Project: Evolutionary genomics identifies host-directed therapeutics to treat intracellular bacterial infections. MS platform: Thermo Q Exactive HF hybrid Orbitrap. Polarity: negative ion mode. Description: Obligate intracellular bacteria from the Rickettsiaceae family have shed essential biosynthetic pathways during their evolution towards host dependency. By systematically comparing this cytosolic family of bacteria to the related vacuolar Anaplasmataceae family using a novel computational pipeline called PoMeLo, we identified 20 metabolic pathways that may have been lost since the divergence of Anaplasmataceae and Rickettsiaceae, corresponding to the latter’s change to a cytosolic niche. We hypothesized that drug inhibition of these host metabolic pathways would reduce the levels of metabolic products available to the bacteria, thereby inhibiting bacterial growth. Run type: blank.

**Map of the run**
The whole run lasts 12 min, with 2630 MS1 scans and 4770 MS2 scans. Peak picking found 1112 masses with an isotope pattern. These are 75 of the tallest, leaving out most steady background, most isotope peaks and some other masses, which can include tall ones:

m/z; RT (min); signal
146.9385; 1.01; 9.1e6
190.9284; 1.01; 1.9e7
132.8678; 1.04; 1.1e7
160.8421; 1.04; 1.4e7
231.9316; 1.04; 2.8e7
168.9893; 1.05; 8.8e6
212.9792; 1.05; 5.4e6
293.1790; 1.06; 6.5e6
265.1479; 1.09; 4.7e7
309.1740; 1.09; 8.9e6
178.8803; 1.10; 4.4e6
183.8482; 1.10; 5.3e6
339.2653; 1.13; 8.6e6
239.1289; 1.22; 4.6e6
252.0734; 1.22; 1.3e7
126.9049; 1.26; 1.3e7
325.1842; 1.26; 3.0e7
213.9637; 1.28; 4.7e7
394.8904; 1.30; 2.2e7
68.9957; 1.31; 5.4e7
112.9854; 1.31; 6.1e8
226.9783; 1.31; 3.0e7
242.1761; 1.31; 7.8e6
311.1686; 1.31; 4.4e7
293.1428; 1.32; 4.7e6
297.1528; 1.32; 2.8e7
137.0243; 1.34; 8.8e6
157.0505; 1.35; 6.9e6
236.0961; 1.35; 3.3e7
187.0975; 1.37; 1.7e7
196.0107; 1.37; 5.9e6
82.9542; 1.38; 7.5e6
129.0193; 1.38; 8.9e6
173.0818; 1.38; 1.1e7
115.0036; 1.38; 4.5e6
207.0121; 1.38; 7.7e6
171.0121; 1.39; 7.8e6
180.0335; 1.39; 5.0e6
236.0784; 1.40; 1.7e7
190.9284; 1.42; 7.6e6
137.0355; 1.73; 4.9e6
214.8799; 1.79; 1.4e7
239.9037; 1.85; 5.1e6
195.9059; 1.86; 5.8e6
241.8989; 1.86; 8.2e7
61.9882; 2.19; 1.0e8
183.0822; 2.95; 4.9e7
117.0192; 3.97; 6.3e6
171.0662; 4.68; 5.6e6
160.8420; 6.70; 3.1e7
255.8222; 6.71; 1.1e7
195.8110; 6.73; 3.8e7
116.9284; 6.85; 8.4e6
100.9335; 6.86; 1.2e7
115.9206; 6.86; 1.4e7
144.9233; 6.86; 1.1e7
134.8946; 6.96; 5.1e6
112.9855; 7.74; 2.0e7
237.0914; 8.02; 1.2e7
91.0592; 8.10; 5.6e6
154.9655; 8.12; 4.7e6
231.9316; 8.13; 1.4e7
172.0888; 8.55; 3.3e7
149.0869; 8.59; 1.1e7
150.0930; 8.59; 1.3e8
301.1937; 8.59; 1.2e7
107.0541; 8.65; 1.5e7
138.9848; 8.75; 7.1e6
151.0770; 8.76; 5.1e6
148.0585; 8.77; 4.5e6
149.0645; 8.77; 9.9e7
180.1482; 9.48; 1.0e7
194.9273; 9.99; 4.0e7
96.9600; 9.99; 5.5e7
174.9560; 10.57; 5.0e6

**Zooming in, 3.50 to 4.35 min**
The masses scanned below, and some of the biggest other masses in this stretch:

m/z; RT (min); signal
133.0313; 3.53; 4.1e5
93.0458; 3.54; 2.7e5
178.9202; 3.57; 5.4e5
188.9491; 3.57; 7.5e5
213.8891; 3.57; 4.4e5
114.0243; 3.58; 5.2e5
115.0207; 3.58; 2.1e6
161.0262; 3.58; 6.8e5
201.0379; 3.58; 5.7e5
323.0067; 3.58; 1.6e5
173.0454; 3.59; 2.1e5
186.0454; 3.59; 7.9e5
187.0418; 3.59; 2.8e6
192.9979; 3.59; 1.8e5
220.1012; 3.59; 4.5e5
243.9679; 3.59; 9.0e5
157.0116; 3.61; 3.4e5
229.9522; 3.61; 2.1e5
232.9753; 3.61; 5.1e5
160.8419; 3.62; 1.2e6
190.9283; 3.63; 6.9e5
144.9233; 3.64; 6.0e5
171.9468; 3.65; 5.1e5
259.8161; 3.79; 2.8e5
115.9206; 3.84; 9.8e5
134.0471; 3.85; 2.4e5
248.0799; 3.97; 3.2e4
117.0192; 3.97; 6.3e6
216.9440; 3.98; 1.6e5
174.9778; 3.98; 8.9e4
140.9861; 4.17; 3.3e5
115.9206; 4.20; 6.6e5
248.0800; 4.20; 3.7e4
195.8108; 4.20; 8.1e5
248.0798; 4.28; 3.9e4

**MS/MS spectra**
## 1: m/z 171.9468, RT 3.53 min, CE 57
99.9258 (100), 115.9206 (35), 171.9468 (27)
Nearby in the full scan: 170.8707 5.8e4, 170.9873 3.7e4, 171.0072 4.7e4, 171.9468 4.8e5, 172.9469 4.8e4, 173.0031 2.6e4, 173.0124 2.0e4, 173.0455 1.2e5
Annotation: Reads as inorganic or metal-containing ion.

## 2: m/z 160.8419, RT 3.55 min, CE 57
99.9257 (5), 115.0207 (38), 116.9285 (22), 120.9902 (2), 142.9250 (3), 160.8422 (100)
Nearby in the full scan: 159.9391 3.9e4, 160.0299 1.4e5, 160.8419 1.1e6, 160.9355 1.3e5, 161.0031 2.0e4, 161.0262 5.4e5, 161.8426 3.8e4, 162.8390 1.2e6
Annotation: Reads as inorganic or metal-containing ion.

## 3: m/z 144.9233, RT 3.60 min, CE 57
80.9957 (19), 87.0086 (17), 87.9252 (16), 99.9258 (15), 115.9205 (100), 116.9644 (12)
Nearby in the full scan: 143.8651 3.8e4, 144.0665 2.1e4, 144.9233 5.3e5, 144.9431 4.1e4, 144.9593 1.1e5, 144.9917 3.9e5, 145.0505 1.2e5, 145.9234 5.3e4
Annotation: Reads as inorganic or metal-containing ion. This scan alone may not settle the call. The spectrum may be mixed.

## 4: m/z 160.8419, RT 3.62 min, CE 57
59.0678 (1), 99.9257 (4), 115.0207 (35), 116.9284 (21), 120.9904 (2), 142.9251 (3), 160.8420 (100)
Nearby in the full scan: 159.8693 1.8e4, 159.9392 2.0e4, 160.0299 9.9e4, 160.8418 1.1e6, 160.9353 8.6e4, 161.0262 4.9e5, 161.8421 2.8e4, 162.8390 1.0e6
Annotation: Reads as inorganic or metal-containing ion.

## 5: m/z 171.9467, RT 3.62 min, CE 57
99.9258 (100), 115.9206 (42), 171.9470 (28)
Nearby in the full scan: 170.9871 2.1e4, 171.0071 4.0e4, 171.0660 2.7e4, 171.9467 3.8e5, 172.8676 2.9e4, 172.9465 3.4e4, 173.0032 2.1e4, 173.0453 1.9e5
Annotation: Reads as inorganic or metal-containing ion. This scan alone may not settle the call.

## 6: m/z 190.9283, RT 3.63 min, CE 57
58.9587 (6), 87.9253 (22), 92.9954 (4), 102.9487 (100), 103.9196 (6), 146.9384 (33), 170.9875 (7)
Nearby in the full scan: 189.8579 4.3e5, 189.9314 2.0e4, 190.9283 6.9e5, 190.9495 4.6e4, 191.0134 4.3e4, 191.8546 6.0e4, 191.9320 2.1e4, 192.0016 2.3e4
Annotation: Reads as inorganic or metal-containing ion.

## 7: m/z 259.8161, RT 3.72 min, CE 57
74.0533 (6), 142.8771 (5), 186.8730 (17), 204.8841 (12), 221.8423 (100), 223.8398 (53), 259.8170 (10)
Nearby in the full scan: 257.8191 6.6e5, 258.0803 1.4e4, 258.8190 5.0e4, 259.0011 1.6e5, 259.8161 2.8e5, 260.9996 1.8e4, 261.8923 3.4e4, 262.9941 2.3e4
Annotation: Reads as inorganic or metal-containing ion.

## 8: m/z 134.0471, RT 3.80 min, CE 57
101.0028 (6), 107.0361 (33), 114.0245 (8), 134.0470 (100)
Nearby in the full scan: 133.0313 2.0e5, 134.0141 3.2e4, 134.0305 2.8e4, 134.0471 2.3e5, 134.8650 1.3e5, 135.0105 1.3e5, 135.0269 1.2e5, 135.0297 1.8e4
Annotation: Ion C5H4N5-, likely [M-H]- of C5H5N5; structure open.
Peak assignments: 134.0470 = precursor | 107.0361 = C4H3N4-
Chance of each structure for C5H5N5 [M-H]-: Adenine, Nc1nc[nH]c2ncnc1-2 (0.47) | 1H-Pyrazolo[3,4-d]pyrimidin-4-amine, Nc1ncnc2[nH]ncc12 (0.04) | not listed (0.49)

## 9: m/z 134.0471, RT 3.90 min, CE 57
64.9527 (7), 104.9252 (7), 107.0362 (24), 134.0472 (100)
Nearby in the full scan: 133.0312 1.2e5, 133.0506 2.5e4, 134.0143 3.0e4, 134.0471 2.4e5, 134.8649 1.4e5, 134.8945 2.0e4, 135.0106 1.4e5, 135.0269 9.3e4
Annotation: Ion C5H4N5-, likely [M-H]- of C5H5N5; structure open.
Peak assignments: 134.0472 = precursor | 107.0362 = C4H3N4-
Chance of each structure for C5H5N5 [M-H]-: Adenine, Nc1nc[nH]c2ncnc1-2 (0.48) | 1H-Pyrazolo[3,4-d]pyrimidin-4-amine, Nc1ncnc2[nH]ncc12 (0.04) | not listed (0.48)

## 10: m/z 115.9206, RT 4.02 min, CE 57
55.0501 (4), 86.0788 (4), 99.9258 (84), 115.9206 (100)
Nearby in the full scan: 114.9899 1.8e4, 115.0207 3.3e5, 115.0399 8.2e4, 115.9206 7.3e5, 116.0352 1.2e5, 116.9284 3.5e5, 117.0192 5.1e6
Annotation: Reads as inorganic or metal-containing ion.

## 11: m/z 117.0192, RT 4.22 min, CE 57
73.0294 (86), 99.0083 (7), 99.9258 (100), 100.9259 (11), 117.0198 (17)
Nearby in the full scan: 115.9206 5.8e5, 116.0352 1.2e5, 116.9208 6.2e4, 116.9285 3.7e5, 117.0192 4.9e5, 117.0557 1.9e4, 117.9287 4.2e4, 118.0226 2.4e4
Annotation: [M-H]- of C4H6O4, probably Succinic acid, O=C(O)CCC(=O)O.

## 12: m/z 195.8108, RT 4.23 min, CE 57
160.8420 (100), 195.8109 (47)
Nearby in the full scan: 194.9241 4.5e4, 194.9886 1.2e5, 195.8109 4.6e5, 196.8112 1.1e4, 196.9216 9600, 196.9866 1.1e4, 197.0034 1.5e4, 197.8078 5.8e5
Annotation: Reads as inorganic or metal-containing ion.

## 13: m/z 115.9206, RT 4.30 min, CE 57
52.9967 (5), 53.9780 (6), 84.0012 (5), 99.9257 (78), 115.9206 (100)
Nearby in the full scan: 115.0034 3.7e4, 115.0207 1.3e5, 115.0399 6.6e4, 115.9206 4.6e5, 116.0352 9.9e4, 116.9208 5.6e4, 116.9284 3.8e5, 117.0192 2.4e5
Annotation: Reads as inorganic or metal-containing ion.

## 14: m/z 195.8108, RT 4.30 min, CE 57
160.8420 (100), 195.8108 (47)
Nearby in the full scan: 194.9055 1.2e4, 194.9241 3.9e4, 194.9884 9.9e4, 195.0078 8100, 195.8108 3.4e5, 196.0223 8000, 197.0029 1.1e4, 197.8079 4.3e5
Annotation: Reads as inorganic or metal-containing ion.

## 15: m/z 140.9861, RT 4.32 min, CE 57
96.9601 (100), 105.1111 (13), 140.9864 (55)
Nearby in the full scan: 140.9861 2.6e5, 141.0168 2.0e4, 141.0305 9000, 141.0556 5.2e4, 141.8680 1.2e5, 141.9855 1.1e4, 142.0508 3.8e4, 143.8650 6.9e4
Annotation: Ion C2H5O5S-, likely [M-H]- of C2H6O5S; structure open. This scan alone may not settle the call.
Peak assignments: 140.9864 = precursor | 96.9601 = HO4S-

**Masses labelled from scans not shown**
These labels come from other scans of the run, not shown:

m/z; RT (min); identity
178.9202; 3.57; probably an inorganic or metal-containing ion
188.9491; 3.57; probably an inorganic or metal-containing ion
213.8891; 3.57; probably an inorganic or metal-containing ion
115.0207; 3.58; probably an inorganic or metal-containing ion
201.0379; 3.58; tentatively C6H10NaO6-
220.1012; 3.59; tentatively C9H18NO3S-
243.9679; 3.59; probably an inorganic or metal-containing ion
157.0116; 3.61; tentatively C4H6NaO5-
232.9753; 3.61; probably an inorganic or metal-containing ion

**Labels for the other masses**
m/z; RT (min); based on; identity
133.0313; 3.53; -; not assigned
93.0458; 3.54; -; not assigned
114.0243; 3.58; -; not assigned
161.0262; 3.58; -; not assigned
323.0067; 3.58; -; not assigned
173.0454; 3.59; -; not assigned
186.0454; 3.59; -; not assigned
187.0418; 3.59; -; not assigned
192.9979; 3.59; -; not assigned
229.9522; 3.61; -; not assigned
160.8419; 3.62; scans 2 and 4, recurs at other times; probably an inorganic or metal-containing ion (perhaps background, or a peak's tail)
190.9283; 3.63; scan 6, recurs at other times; probably an inorganic or metal-containing ion (perhaps background, or a peak's tail)
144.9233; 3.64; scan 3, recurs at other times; probably an inorganic or metal-containing ion (perhaps background, or a peak's tail)
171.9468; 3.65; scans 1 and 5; probably an inorganic or metal-containing ion
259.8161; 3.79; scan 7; probably an inorganic or metal-containing ion
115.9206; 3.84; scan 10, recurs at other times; probably an inorganic or metal-containing ion (perhaps background, or a peak's tail)
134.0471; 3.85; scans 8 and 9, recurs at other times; probably C5H5N5 [M-H]- (perhaps background, or a peak's tail)
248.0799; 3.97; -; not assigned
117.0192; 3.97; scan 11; likely Succinic acid, C4H6O4 [M-H]-
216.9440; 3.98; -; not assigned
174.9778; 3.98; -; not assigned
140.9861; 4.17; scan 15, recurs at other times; probably C2H6O5S [M-H]- (perhaps background, or a peak's tail)
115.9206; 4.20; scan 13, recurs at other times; probably an inorganic or metal-containing ion (perhaps background, or a peak's tail)
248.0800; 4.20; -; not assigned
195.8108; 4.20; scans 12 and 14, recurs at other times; probably an inorganic or metal-containing ion (perhaps background, or a peak's tail)
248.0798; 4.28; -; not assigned